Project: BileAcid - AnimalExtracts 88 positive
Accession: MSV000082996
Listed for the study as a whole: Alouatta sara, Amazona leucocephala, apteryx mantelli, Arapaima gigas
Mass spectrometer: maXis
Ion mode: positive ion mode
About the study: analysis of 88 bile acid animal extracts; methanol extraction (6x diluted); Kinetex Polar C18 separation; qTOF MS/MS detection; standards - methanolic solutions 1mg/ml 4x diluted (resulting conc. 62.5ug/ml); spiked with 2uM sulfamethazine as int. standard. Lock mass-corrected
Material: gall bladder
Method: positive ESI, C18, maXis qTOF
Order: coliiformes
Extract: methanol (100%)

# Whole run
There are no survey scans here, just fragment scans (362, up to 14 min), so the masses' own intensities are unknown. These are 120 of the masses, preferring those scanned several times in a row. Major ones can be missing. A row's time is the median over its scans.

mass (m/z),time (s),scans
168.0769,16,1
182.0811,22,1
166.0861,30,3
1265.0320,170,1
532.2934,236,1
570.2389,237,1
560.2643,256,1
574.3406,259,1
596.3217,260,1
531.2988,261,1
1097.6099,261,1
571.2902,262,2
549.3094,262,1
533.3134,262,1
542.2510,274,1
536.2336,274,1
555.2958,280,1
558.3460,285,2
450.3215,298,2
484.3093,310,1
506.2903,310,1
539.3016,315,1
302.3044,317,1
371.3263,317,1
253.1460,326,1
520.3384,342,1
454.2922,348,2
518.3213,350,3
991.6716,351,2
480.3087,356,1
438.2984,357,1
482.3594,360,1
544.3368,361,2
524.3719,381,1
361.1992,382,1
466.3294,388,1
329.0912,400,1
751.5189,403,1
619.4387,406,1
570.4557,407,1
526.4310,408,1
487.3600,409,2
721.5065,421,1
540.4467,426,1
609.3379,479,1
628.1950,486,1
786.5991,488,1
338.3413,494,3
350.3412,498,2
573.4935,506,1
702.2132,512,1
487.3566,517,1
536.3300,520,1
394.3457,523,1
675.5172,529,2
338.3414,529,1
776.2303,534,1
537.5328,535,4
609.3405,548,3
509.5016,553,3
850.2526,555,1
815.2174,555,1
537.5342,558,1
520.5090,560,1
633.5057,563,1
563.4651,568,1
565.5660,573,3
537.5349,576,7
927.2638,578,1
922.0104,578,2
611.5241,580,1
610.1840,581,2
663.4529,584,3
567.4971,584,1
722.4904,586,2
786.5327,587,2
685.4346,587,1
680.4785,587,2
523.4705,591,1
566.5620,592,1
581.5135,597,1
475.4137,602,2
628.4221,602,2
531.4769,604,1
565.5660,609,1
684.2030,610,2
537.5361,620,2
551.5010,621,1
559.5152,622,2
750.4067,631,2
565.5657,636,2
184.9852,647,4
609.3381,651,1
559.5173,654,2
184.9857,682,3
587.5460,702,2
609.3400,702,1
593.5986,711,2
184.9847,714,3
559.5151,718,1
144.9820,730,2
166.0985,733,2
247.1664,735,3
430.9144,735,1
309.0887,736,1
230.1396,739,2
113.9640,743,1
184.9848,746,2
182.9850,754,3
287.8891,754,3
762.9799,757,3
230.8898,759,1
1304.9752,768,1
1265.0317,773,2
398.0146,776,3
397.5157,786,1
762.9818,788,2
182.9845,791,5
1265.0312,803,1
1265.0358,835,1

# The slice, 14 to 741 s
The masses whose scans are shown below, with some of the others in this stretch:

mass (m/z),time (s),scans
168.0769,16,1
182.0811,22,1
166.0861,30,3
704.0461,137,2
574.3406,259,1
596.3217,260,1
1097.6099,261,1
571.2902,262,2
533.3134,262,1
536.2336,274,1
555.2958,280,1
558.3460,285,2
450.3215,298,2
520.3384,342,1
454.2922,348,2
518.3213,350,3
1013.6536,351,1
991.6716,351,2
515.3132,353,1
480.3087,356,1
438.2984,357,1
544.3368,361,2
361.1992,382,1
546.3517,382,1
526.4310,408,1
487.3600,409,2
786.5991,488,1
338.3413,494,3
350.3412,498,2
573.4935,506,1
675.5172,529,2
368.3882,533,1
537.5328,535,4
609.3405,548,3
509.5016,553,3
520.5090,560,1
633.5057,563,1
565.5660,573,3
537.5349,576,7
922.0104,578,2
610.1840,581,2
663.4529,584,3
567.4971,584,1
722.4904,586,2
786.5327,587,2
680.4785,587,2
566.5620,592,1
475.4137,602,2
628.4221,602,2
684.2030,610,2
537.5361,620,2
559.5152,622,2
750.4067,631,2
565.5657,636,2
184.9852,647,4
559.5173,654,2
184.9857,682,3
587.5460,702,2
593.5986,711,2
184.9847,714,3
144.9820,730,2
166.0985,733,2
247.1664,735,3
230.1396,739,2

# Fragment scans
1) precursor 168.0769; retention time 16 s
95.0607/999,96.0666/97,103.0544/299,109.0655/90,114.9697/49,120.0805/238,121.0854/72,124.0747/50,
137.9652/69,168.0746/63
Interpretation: Best structure, with high confidence: Spinacine, O=C(O)C1Cc2[nH]cnc2CN1 (C7H9N3O2, [M+H]+). Class: Carboxylic acids and derivatives.
Annotated peaks:
168.0746 = C7H10N3O2+ (precursor)
95.0607 = C5H7N2+ (loss of C2H3NO2)
Ranked candidates for C7H9N3O2 [M+H]+:
Spinacine, O=C(O)C1Cc2[nH]cnc2CN1 0.91
other 0.09

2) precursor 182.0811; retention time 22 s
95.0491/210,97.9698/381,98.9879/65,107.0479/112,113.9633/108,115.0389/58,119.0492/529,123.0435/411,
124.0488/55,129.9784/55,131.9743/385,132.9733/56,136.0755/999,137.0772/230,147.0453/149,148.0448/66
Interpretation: Ion formula probably C9H12NO3+. This spectrum alone may not be enough to confirm it.
Annotated peaks:
136.0755 = C8H10NO+ (loss of CH2O2)
123.0435 = C7H7O2+ (loss of C2H5NO)
119.0492 = C8H7O+ (loss of CH5NO2)
115.0389 = C5H7O3+ (loss of C4H5N)
95.0491 = C6H7O+ (loss of C3H5NO2)
Ranked candidates for C9H11NO3 [M+H]+:
o-Tyrosine, NC(Cc1ccccc1O)C(=O)O 0.21
Tyrosine, NC(Cc1ccc(O)cc1)C(=O)O 0.09
other 0.70

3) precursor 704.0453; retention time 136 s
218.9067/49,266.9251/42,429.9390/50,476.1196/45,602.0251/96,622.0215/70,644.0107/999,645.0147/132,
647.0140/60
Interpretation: Ion C20H23FN5O18S2+; neutral C20H22FN5O18S2, RDBE 12; structure open.
Annotated peaks:
647.0140 = C19H20FN2O18S2+ (loss of CH3N3)
644.0107 = C19H19FN3O17S2+ (loss of CH4N2O)
218.9067 = C2FO7S2+

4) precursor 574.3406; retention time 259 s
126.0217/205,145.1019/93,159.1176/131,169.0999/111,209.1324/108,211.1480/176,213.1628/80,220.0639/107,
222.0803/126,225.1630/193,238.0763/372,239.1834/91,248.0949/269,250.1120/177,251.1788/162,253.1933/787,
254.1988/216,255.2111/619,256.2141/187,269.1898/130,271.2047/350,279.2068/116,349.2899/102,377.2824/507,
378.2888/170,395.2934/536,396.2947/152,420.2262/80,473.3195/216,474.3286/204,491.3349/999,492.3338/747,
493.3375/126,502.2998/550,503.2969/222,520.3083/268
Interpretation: Likely formula C29H51NO8S ([M+H]+, ion C29H52NO8S+).
Annotated peaks:
520.3083 = C29H46NO5S+ (loss of 3 H2O)
502.2998 = C29H44NO4S+
492.3338 = C25H50NO6S+ (loss of C4H2O2)
491.3349 = C29H47O6+
395.2934 = C27H39O2+
377.2824 = C27H37O+
349.2899 = C26H37+
271.2047 = C19H27O+
269.1898 = C19H25O+
255.2111 = C19H27+
251.1788 = C19H23+
248.0949 = C10H18NO4S+
239.1834 = C15H27S+
238.0763 = C19H10+•
225.1630 = C17H21+
220.0639 = C8H14NO4S+
213.1628 = C16H21+
211.1480 = C16H19+
209.1324 = C16H17+
169.0999 = C13H13+
145.1019 = C11H13+
126.0217 = C2H8NO3S+
Ranked candidates for C29H51NO8S [M+H]+:
CC(CCC(O)C(C)C1CCC2C3C(O)CC4CC(O)CCC4(C)C3CC(O)C12C)C(=O)NCCS(=O)(=O)O (in silico) 0.13
other 0.87

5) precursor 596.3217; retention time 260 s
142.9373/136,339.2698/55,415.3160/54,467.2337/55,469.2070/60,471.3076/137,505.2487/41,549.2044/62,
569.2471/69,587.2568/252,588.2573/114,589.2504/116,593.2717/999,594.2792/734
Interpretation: Elutes with scan 4, and the two masses fit one molecule, C29H51NO8S, as [M+H]+ there and [M+Na]+ here. The ion is then C29H51NNaO8S+.

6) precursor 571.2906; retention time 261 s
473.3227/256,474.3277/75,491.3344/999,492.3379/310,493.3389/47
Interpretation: Likely formula C27H48O9S ([M+Na]+, ion C27H48NaO9S+).
Annotated peaks:
491.3344 = C27H48NaO6+ (loss of SO3)
473.3227 = C27H46NaO5+ (loss of H2O4S)

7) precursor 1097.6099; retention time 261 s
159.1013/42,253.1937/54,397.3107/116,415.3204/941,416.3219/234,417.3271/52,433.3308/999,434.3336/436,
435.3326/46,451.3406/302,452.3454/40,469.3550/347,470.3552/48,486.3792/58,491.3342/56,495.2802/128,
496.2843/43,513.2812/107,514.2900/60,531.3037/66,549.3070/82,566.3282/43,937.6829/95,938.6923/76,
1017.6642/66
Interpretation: Ion formula probably C54H97O18S2+.
Annotated peaks:
433.3308 = C27H45O4+
415.3204 = C27H43O3+
397.3107 = C27H41O2+
253.1937 = C19H25+
159.1013 = C8H15O3+

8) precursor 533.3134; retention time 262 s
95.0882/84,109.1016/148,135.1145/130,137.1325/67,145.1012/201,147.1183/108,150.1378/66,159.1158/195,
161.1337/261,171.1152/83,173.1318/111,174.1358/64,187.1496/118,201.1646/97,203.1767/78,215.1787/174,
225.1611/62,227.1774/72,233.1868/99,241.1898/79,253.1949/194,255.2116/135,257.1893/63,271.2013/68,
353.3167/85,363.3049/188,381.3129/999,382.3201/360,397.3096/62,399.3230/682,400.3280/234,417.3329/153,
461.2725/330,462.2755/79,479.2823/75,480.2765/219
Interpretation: Ion formula probably C27H49O8S+. This ion alone may not settle the call. Some main peaks are unassigned, so the spectrum may be mixed.

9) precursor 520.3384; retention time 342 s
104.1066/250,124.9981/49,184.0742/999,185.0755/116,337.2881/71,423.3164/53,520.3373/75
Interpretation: [M+H]+ of LPC 18:2, C26H50NO7P (rule-based lipid annotation).
Annotated peaks:
520.3373 = C26H51NO7P+ (precursor)
337.2881 = C25H37+
104.1066 = C5H14NO+

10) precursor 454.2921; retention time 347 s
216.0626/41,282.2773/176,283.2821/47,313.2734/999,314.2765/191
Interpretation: Fragments are those of a lysophosphatidylethanolamine. Mass fits LPE 16:0, C21H44NO7P, as [M+H]+. The spectrum gives chain length, not branching or attachment site.
Annotated peaks:
313.2734 = C19H37O3+ (loss of C2H8NO4P)
282.2773 = C18H36NO+ (loss of C3H9O6P)
216.0626 = C5H15NO6P+

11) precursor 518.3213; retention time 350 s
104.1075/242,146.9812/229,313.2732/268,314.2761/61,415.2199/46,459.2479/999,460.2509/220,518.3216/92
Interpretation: Lipid LPC 16:0 (C24H50NO7P, [M+Na]+); chains and positions are not fixed.
Annotated peaks:
518.3216 = C24H50NNaO7P+ (precursor)
459.2479 = C21H41NaO7P+ (loss of C3H9N)
415.2199 = C19H37NaO6P+ (loss of C5H13NO)
313.2732 = C19H37O3+
146.9812 = C2H5NaO4P+
104.1075 = C5H14NO+

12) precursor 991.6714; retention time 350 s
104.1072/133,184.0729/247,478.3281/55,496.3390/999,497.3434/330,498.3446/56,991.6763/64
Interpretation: Elutes with scan 11, and the two masses fit one molecule, C24H50NO7P, as [M+Na]+ there and [2M+H]+ here. That would make the ion C48H101N2O14P2+.
Annotated peaks:
991.6763 = C48H101N2O14P2+ (precursor)
478.3281 = C24H49NO6P+
184.0729 = C5H15NO4P+
104.1072 = C5H14NO+

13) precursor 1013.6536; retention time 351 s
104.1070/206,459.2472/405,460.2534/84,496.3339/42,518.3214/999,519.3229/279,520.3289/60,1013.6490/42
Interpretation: Comes out with scan 11, and the two masses fit one molecule, C24H50NO7P, as [M+Na]+ there and [2M+Na]+ here. So this ion is probably C48H100N2NaO14P2+.
Annotated peaks:
1013.6490 = C48H100N2NaO14P2+ (precursor)
104.1070 = C5H14NO+

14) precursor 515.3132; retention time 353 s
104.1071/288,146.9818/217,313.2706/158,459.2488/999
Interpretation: Losses from the precursor: C4H8 to 459.2488. By mass alone: 104.1071 C5H14NO+. Possible markers: 104.1071 (choline).

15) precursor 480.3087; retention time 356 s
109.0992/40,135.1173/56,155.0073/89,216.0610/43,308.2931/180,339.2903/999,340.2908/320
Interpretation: Fragments are those of a lysophosphatidylethanolamine. Mass fits LPE 18:1, C23H46NO7P, as [M+H]+. The chain is known only by its carbons and double bonds.
Annotated peaks:
339.2903 = C21H39O3+ (loss of C2H8NO4P)
308.2931 = C20H38NO+ (loss of C3H9O6P)
135.1173 = C10H15+

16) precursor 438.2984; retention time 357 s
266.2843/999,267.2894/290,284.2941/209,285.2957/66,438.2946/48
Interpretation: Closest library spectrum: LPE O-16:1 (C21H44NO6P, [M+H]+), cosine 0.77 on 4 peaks; too weak to name it.

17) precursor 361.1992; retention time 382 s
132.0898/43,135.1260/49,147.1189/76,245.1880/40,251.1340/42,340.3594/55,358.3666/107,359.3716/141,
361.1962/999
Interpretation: Ion formula probably C19H30NaO5+. This ion alone may not settle the call.

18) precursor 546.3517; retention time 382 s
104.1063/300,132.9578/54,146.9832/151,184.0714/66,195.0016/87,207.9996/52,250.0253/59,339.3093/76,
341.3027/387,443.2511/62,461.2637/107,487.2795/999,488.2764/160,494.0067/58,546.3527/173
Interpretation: Level 3: C26H54NO7P | [M+Na]+ | LPC 18:0 or isomer. Branching and the place of the chain on the backbone are not determined.
Annotated peaks:
546.3527 = C26H54NNaO7P+ (precursor)
487.2795 = C23H45NaO7P+ (loss of C3H9N)
443.2511 = C21H41NaO6P+ (loss of C5H13NO)
341.3027 = C21H41O3+
146.9832 = C4H4O4P+
104.1063 = C5H14NO+

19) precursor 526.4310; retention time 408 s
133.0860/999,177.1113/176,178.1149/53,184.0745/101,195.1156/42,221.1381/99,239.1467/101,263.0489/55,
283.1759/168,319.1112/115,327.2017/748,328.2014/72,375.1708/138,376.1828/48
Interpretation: Likely formula C27H56O8 ([M+NH4]+, ion C27H60NO8+). Class: Organooxygen compounds.
Annotated peaks:
327.2017 = C14H31O8+ (loss of C13H29N)
283.1759 = C12H27O7+
195.1156 = C15H15+
Ranked candidates for C27H56O8 [M+NH4]+:
CCCCCCCCCCCCCOCCOCCOCCOCCOCCOCCOCCO 0.17
CCCCCCCCCCCC(C)OCCOCCOCCOCCOCCOCCOCCO (in silico) 0.09
other 0.74

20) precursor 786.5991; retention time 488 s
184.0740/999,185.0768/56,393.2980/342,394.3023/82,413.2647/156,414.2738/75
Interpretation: Level 3: PC 36:2 | C44H84NO8P | [M+H]+. Only the total of carbons and double bonds is known.
Annotated peaks:
413.2647 = C19H42O7P+
393.2980 = C24H41O4+
184.0740 = C5H15NO4P+

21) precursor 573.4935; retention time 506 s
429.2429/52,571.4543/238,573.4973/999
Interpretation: Ion formula probably C34H66N2NaO3+. This ion alone may not settle the call.

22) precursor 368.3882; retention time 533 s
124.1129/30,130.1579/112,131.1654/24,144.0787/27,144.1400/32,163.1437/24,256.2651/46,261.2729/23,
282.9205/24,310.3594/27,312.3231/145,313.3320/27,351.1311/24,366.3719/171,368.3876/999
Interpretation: Ion formula probably C24H50NO+. This spectrum alone may not be enough to confirm it.

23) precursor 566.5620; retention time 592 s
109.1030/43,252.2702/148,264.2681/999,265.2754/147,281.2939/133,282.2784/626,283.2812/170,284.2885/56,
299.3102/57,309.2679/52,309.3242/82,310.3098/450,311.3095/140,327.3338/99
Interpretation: Ranked ion formulas (unconfirmed): C35H72N3O2+ 0.26.

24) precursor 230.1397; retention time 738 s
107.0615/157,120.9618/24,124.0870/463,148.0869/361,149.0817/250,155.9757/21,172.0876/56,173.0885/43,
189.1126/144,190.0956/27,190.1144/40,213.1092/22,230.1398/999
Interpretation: Ion formula C12H16N5+; adduct and structure open. Class: Diazines.
Annotated peaks:
230.1398 = C12H16N5+ (precursor)
189.1126 = C10H13N4+ (loss of C2H3N)
149.0817 = C7H9N4+ (loss of C5H7N)
148.0869 = C8H10N3+ (loss of C4H6N2)
124.0870 = C6H10N3+ (loss of C6H6N2)

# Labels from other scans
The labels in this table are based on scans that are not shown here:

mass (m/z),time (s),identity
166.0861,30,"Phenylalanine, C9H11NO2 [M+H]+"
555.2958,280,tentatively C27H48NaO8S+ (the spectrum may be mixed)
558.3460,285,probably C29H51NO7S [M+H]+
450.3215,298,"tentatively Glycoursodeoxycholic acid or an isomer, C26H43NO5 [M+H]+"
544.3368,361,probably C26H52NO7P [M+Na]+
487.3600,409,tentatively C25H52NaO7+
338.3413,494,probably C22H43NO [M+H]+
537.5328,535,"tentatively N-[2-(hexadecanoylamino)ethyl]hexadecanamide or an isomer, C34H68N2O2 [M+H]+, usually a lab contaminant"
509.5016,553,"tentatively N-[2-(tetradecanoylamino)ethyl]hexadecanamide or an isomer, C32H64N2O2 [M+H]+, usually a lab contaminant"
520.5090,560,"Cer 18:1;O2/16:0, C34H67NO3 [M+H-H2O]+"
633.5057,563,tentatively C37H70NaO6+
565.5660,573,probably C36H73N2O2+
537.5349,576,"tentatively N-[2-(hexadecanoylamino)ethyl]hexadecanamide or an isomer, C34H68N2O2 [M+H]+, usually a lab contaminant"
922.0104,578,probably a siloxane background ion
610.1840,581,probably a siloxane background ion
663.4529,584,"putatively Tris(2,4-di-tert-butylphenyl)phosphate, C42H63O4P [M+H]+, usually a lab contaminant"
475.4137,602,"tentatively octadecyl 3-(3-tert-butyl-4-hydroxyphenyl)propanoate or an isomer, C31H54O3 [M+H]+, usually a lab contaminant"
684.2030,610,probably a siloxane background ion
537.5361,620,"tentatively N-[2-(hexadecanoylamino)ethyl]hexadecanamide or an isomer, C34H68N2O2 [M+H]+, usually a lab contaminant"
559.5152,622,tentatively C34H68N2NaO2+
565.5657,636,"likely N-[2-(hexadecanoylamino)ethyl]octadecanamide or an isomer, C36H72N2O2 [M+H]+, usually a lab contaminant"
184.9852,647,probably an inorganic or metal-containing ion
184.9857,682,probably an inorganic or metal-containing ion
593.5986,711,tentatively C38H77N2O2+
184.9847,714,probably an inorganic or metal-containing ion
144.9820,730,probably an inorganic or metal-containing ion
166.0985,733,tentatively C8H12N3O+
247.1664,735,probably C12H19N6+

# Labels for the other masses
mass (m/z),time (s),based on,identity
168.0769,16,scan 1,"Spinacine, C7H9N3O2 [M+H]+"
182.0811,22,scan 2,tentatively C9H12NO3+
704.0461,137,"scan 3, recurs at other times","C20H23FN5O18S2+ (perhaps background, or a peak's tail)"
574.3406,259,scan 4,probably C29H51NO8S [M+H]+
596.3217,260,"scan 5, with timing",probably [M+Na]+ of the molecule that gives 574.3406 (C29H51NO8S)
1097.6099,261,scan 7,tentatively C54H97O18S2+
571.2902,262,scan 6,probably C27H48O9S [M+Na]+
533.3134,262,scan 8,tentatively C27H49O8S+ (the spectrum may be mixed)
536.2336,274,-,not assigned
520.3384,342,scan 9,"LPC 18:2, C26H50NO7P [M+H]+"
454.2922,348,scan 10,"LPE 16:0, C21H44NO7P [M+H]+"
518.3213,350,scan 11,"LPC 16:0, C24H50NO7P [M+Na]+"
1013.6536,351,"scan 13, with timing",probably [2M+Na]+ of the molecule that gives 518.3213 (LPC 16:0)
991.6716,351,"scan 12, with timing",probably [2M+H]+ of the molecule that gives 518.3213 (LPC 16:0)
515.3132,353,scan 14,not assigned
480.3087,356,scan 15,"LPE 18:1, C23H46NO7P [M+H]+"
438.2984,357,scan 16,not assigned
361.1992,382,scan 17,tentatively C19H30NaO5+
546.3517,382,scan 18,"tentatively LPC 18:0 or an isomer, C26H54NO7P [M+Na]+"
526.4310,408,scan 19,probably C27H56O8 [M+NH4]+
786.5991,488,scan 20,"PC 36:2, C44H84NO8P [M+H]+"
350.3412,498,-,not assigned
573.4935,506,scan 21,tentatively C34H66N2NaO3+
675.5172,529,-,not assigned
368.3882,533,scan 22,tentatively C24H50NO+
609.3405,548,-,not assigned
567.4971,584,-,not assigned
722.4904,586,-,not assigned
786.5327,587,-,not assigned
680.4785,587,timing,"probably [M+NH4]+ of the molecule that gives 663.4529 (putatively Tris(2,4-di-tert-butylphenyl)phosphate), usually a lab contaminant"
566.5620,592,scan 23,not assigned
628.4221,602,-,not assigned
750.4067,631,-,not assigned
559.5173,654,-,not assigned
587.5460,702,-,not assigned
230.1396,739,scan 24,C12H16N5+

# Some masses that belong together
- At 259 s, 2 masses probably come from one molecule, C29H51NO8S: 574.3406 [M+H]+ and 596.3217 [M+Na]+.
- At 350 s, 3 masses probably come from one molecule, LPC 16:0 (C24H50NO7P): 518.3213 [M+Na]+, 991.6716 [2M+H]+ and 1013.6536 [2M+Na]+.
- At 584 s, 2 masses probably come from one molecule, putatively Tris(2,4-di-tert-butylphenyl)phosphate (C42H63O4P), usually a lab contaminant: 663.4529 [M+H]+ and 680.4785 [M+NH4]+.